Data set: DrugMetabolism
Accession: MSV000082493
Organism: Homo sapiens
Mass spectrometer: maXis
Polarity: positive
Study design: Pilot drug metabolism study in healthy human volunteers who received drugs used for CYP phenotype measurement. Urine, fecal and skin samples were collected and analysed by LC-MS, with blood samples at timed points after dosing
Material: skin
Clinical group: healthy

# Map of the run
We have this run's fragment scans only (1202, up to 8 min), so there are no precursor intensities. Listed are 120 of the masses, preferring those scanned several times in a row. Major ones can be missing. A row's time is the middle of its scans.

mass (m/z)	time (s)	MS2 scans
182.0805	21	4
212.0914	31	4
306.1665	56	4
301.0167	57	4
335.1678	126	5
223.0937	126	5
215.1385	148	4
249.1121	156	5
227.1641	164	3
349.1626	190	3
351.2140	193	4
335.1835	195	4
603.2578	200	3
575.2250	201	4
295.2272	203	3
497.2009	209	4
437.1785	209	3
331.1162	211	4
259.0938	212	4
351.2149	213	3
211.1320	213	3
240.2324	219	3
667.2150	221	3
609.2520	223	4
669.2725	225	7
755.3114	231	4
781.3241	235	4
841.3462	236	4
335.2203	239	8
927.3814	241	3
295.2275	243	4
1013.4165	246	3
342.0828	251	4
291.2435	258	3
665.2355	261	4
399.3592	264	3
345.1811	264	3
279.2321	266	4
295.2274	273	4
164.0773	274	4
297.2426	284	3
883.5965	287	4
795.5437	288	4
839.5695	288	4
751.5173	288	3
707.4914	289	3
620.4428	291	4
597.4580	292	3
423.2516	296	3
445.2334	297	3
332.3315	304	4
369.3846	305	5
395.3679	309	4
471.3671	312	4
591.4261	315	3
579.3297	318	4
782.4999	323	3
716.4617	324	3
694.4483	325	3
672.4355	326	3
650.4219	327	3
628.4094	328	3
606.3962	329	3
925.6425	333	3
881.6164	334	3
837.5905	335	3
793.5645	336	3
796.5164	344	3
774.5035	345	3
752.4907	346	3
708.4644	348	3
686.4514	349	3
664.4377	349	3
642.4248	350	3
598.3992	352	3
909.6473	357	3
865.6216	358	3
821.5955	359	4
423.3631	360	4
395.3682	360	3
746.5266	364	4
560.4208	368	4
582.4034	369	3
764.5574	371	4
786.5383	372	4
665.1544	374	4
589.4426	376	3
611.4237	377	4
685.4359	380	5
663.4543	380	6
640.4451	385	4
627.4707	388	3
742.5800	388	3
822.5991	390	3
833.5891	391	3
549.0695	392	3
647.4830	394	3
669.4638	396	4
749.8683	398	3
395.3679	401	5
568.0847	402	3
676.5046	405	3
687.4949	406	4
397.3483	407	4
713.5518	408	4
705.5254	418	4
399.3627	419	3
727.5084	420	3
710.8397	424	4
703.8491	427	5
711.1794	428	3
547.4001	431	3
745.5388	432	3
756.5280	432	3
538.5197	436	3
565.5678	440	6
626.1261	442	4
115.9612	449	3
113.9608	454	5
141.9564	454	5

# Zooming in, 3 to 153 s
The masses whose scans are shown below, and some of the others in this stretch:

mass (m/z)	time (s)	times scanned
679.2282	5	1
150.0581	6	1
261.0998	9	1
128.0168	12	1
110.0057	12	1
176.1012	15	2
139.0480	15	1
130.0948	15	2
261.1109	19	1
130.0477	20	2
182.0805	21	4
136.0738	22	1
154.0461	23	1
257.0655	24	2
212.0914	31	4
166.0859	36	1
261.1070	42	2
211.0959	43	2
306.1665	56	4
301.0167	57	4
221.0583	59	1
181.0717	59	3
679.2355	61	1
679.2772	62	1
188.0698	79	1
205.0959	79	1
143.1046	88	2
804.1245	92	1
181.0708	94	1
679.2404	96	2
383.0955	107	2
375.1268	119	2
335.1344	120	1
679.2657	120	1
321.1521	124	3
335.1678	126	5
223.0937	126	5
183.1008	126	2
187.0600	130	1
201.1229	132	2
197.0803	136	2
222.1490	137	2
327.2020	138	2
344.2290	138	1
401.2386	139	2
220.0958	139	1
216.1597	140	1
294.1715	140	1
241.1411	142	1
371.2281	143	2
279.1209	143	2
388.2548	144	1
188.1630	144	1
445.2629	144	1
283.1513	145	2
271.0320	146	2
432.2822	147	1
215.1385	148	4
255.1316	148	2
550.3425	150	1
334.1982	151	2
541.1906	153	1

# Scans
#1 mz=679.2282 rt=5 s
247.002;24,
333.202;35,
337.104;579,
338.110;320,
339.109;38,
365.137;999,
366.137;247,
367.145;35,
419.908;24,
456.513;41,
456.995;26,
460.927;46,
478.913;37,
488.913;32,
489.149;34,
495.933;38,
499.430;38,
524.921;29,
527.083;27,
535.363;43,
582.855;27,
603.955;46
Formula candidates: C26H39N4O17+ 0.09.

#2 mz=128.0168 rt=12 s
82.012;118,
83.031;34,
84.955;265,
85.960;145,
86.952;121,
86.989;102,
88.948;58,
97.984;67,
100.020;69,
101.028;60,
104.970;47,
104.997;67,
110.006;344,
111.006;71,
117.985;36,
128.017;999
[M+H]+ of C5H5NOS; best candidate, uncertain: Pyrithione, On1ccccc1=S.

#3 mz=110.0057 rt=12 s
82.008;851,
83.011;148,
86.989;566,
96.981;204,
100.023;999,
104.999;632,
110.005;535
Appears at about the same time as scan 2, and the two masses fit one molecule, C5H5NOS, as [M+H]+ there and [M+H-H2O]+ here. That would make the ion C5H4NS+.

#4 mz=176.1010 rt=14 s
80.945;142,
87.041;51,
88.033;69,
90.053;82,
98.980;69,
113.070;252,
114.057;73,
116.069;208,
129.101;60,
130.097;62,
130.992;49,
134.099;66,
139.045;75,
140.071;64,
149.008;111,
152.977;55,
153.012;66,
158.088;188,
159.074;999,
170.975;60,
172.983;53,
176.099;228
[M+H]+ of C6H13N3O3, probably Citrulline, NC(=O)NCCCC(N)C(=O)O. Confidence 0.81. Likely class: Carboxylic acids and derivatives. A better scan would help confirm this.
Peak assignments: m/z 159.074 C6H11N2O3+ (NH3 lost); m/z 130.097 C5H12N3O+ (CH2O2 lost); m/z 116.069 C5H10NO2+ (*CCCC(N)C(=O)O); m/z 113.070 C5H9N2O+ (CH5NO2 lost); m/z 90.053 C3H8NO2+ (C3H6N2O lost)
Chance of each structure for C6H13N3O3 [M+H]+: 81% Citrulline, NC(=O)NCCCC(N)C(=O)O; 19% none of these

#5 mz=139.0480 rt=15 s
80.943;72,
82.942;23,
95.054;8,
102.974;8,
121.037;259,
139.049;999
Ion formula C4H8N2NaO2+; adduct and structure open. Confidence 0.99.
Peak assignments: m/z 139.049 C4H8N2NaO2+ precursor; m/z 121.037 C4H6N2NaO+ (H2O lost)

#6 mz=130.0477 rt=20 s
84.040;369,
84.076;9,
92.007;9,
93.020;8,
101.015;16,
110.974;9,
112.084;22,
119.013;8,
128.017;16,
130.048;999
Ion formula C3H9NNaO3+; adduct and structure open. A better scan would help confirm this. Confidence 0.94.
Peak assignments: m/z 130.048 C3H9NNaO3+ precursor; m/z 84.040 C2H7NNaO+ (CH2O2 lost)

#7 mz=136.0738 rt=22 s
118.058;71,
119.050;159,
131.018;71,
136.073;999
Tentative composition C6H11NNaO+. A better scan would help confirm this.

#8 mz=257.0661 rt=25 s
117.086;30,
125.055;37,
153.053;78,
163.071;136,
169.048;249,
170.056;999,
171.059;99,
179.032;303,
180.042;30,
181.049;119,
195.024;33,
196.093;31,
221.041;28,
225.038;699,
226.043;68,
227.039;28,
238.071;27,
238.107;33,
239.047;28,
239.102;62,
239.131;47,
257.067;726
Ion C11H13O7+, likely [M+H]+ of C11H12O7; structure open. Confidence 0.72.
Peak assignments: m/z 257.067 C11H13O7+ precursor; m/z 225.038 C10H9O6+ (CH4O lost); m/z 181.049 C9H9O4+ (C2H4O3 lost); m/z 179.032 C9H7O4+ (C2H6O3 lost); m/z 169.048 C8H9O4+ (C3H4O3 lost); m/z 153.053 C8H9O3+

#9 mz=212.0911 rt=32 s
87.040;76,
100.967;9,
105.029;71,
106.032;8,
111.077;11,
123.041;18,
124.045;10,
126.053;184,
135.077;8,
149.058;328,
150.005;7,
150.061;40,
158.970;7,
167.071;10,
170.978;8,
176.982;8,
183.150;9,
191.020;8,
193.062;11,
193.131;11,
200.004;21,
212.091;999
Tentative composition C10H14NO4+. A better scan would help confirm this. Confidence 0.77.
Peak assignments: m/z 212.091 C10H14NO4+ precursor; m/z 149.058 C9H9O2+ (CH5NO2 lost)

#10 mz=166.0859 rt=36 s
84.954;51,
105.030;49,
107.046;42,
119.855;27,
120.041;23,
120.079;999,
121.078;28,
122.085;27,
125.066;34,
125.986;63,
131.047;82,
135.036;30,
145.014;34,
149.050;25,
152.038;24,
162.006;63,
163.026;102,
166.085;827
Ion C9H12NO2+, likely [M+H]+ of C9H11NO2; structure open. A better scan would help confirm this. Confidence 0.85.
Peak assignments: m/z 166.085 C9H12NO2+ precursor; m/z 120.079 C8H10N+ (CH2O2 lost)
Chance of each structure for C9H11NO2 [M+H]+: 14% Phenylalanine, NC(Cc1ccccc1)C(=O)O; 86% none of these

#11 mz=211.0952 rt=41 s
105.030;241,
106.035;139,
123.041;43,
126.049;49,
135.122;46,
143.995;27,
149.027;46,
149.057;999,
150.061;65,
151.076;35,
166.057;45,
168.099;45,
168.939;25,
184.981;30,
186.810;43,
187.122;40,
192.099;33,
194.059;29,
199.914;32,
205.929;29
Tentative composition C11H15O4+. A better scan would help confirm this. Much of the strong signal is not assigned to this ion.

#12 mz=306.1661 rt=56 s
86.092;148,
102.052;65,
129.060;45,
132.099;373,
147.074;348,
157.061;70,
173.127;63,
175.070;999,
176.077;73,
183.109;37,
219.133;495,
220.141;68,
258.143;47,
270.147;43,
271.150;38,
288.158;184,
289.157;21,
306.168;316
Ion C12H24N3O6+, likely [M+H]+ of C12H23N3O6; structure open. Confidence 0.99. Likely class: Polypeptides.
Peak assignments: m/z 258.143 C11H20N3O4+ (CH4O2 lost); m/z 219.133 C9H19N2O4+ (C3H5NO2 lost); m/z 175.070 C6H11N2O4+; m/z 173.127 C8H17N2O2+; m/z 157.061 C6H9N2O3+; m/z 147.074 C5H11N2O3+

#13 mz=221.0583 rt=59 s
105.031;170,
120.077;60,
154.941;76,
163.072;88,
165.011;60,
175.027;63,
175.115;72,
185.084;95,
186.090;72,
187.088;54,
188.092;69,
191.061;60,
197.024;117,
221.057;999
Tentative composition C10H10ClN4+. The call may need more than this one scan.

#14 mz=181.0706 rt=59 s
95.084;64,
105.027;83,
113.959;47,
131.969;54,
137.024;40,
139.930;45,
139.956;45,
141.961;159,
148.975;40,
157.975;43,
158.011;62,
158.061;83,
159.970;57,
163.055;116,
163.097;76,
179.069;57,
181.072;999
Ion formula C7H9N4O2+; adduct and structure open. A better scan would help confirm this.

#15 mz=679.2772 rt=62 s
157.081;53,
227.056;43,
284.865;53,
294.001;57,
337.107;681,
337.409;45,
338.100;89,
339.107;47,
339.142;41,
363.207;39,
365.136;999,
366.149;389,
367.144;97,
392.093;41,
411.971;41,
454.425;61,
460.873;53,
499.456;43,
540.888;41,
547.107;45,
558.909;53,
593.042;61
Formula candidates: C30H47O17+ 0.27; C37H43O12+ 0.20.

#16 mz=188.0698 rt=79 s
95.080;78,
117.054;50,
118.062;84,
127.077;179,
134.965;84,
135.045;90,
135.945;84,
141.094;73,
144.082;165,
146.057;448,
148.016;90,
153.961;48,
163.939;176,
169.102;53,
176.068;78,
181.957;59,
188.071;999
Tentative composition C11H10NO2+.

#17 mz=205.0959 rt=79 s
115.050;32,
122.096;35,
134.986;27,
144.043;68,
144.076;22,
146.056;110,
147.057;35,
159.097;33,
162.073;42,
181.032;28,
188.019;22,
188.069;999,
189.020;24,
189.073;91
[M+H]+ of C11H12N2O2; best candidate, uncertain: Tryptophan, NC(Cc1c[nH]c2ccccc12)C(=O)O. A better scan would help confirm this. Confidence 0.59.
Peak assignments: m/z 188.069 C11H10NO2+ (NH3 lost); m/z 144.043 C9H6NO+ (C2H7NO lost)
Chance of each structure for C11H12N2O2 [M+H]+: 59% Tryptophan, NC(Cc1c[nH]c2ccccc12)C(=O)O; 16% 2-(1H-indol-3-ylmethylamino)acetic acid, O=C(O)CNCc1c[nH]c2ccccc12; 25% none of these

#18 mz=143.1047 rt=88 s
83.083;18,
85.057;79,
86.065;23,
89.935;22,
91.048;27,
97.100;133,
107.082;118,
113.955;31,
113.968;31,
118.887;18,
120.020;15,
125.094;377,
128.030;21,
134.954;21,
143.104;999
Tentative composition C6H16NaO2+. Another ion of the same compound would help confirm this. Confidence 0.80.
Peak assignments: m/z 143.104 C6H16NaO2+ precursor; m/z 125.094 C6H14NaO+ (H2O lost)

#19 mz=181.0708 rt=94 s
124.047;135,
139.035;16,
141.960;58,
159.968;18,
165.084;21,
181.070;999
Tentative composition C7H9N4O2+.

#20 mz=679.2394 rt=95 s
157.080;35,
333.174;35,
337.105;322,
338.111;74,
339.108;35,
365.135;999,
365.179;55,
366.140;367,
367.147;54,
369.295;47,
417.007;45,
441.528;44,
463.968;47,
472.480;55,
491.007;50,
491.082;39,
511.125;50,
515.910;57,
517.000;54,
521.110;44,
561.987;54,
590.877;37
Tentative composition C35H35N8O5S+. A better scan would help confirm this. Confidence 0.62.
Chance of each structure for C35H34N8O5S [M+H]+: 9% [C-]#[N+]C(=Cc1cc2c(s1)-c1ccc(N(C)CCOC(=O)NCc3ccc(COc4nc(N)nc5nc[nH]c45)cc3)cc1C2(C)C)C(=O)OC; 4% COC(=O)C(C#N)=Cc1cc2c(s1)-c1ccc(N(C)CCOC(=O)NCc3ccc(COc4nc(N)nc5nc[nH]c45)cc3)cc1C2(C)C; 87% none of these

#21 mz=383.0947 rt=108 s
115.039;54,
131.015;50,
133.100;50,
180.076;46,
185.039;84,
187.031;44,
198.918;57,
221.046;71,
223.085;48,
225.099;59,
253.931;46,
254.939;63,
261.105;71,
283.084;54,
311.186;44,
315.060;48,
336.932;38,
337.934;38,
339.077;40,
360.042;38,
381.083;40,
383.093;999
Tentative composition C15H20NaO10+. A better scan would help confirm this.

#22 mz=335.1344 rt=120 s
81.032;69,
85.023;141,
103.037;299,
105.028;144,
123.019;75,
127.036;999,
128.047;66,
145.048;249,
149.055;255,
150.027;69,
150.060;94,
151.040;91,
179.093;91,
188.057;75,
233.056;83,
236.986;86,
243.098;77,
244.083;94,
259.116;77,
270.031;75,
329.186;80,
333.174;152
Ion formula C14H23O9+; adduct and structure open. A better scan would help confirm this. Much of the strong signal is not assigned to this ion.

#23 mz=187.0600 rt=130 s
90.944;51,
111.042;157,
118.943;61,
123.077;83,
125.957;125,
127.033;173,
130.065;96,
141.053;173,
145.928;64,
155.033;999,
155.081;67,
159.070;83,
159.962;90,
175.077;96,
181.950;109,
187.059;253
Ion formula C8H11O5+; adduct and structure open. Confidence 0.95.
Peak assignments: m/z 187.059 C8H11O5+ precursor; m/z 155.033 C7H7O4+ (CH4O lost); m/z 141.053 C7H9O3+ (CH2O2 lost)

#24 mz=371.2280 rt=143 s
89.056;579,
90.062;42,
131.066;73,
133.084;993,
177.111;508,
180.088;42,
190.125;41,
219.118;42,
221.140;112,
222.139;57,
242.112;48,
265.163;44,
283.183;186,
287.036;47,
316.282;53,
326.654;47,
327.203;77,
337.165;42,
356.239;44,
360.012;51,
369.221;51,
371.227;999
Ion formula C16H35O9+; adduct and structure open. Confidence 0.96.
Peak assignments: m/z 327.203 C14H31O8+ (C2H4O lost); m/z 265.163 C12H25O6+; m/z 221.140 C10H21O5+; m/z 177.111 C8H17O4+; m/z 133.084 C6H13O3+

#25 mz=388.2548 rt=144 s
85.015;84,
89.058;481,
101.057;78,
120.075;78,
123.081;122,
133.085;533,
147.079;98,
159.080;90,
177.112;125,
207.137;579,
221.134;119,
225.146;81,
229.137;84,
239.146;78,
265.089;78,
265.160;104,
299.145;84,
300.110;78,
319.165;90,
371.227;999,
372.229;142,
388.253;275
[M+NH4]+ of C16H34O9, probably Octaethylene glycol, OCCOCCOCCOCCOCCOCCOCCOCCO. Confidence 0.77. Likely class: Organooxygen compounds.
Peak assignments: m/z 388.253 C16H38NO9+ precursor; m/z 371.227 C16H35O9+ (NH3 lost); m/z 239.146 C10H23O6+ (*OCCOCCOCCOCCOCCO); m/z 225.146 C13H21O3+; m/z 207.137 C13H19O2+; m/z 177.112 C8H17O4+ (*CCOCCOCCOCCO); m/z 159.080 C11H11O+; m/z 147.079 C10H11O+; m/z 133.085 C6H13O3+ (*CCOCCOCCO); m/z 123.081 C8H11O+; m/z 89.058 C4H9O2+ (*CCOCCO)
Chance of each structure for C16H34O9 [M+NH4]+: 77% Octaethylene glycol, OCCOCCOCCOCCOCCOCCOCCOCCO; 23% none of these

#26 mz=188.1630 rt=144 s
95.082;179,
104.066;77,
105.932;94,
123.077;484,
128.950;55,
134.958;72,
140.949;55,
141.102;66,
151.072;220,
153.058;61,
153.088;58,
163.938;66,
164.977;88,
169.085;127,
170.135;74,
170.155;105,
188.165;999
Ion formula C10H22NO2+; adduct and structure open. A better scan would help confirm this.

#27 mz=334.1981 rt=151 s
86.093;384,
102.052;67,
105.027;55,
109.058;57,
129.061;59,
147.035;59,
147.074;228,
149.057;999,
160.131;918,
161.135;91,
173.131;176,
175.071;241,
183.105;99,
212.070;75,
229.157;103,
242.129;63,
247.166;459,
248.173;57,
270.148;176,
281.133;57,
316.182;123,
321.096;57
Ion C14H28N3O6+, likely [M+H]+ of C14H27N3O6; structure open. Confidence 0.89. Likely class: Polypeptides. A better scan would help confirm this.
Peak assignments: m/z 247.166 C11H23N2O4+ (C3H5NO2 lost); m/z 175.071 C6H11N2O4+; m/z 173.131 C13H17+; m/z 160.131 C8H18NO2+; m/z 147.074 C5H11N2O3+
Chance of each structure for C14H27N3O6 [M+H]+: 10% CCOC(=O)C(CC(C)C)NC(=O)C(CO)NC(=O)C(N)CO (in silico); 90% none of these

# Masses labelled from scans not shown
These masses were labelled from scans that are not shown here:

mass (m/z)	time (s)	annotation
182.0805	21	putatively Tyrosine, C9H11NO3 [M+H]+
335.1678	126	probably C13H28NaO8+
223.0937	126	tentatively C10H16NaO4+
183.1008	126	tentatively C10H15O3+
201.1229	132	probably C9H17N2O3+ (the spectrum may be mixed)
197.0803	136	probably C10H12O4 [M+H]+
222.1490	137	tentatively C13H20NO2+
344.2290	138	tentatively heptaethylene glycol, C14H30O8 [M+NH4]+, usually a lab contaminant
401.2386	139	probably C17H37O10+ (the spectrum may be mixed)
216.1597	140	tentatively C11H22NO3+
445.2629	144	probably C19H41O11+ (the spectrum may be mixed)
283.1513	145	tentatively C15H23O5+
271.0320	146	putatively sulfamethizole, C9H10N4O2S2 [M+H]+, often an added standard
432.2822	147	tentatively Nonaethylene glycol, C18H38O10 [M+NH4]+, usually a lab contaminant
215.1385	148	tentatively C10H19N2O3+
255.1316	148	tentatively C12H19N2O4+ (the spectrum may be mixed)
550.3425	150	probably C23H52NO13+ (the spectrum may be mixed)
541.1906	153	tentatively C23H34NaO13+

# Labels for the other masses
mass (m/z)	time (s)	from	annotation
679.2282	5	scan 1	not assigned
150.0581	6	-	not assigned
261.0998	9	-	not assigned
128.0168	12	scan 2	tentatively Pyrithione, C5H5NOS [M+H]+
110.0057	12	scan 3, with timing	probably [M+H-H2O]+ of the molecule that gives 128.0168 (tentatively Pyrithione)
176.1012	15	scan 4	likely Citrulline, C6H13N3O3 [M+H]+
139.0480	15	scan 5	C4H8N2NaO2+
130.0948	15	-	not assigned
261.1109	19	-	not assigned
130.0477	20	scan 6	probably C3H9NNaO3+
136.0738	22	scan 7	tentatively C6H11NNaO+
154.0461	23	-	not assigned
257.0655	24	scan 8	probably C11H12O7 [M+H]+
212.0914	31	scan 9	tentatively C10H14NO4+
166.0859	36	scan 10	probably C9H11NO2 [M+H]+
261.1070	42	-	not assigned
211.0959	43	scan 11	tentatively C11H15O4+ (the spectrum may be mixed)
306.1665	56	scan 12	probably C12H23N3O6 [M+H]+
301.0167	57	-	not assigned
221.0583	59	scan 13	tentatively C10H10ClN4+
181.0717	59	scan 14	probably C7H9N4O2+
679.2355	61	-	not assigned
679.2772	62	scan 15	not assigned
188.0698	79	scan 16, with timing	probably [M+H-NH3]+ of the molecule that gives 205.0959 (tentatively Tryptophan)
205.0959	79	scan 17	tentatively Tryptophan, C11H12N2O2 [M+H]+
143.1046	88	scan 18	tentatively C6H16NaO2+
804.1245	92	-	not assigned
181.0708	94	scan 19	tentatively C7H9N4O2+
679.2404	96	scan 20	tentatively C35H35N8O5S+
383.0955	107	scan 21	tentatively C15H20NaO10+
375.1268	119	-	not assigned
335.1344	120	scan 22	probably C14H23O9+ (the spectrum may be mixed)
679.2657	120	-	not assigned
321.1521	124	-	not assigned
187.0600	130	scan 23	C8H11O5+
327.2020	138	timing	probably [M+H]+ of the molecule that gives 344.2290 (tentatively heptaethylene glycol), usually a lab contaminant
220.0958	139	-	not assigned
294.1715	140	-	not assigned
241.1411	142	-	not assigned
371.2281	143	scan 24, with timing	probably [M+H]+ of the molecule that gives 388.2548 (likely Octaethylene glycol), usually a lab contaminant
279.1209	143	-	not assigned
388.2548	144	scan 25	likely Octaethylene glycol, C16H34O9 [M+NH4]+, usually a lab contaminant
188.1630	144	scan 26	probably C10H22NO2+
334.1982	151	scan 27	probably C14H27N3O6 [M+H]+

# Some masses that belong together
- At 12 s, 2 masses probably come from one molecule, tentatively Pyrithione (C5H5NOS): 128.0168 [M+H]+ and 110.0057 [M+H-H2O]+.
- At 79 s, 2 masses probably come from one molecule, tentatively Tryptophan (C11H12N2O2): 205.0959 [M+H]+ and 188.0698 [M+H-NH3]+.
- At 138 s, 2 masses probably come from one molecule, tentatively heptaethylene glycol (C14H30O8), usually a lab contaminant: 344.2290 [M+NH4]+ and 327.2020 [M+H]+.
- At 144 s, 2 masses probably come from one molecule, likely Octaethylene glycol (C16H34O9), usually a lab contaminant: 388.2548 [M+NH4]+ and 371.2281 [M+H]+.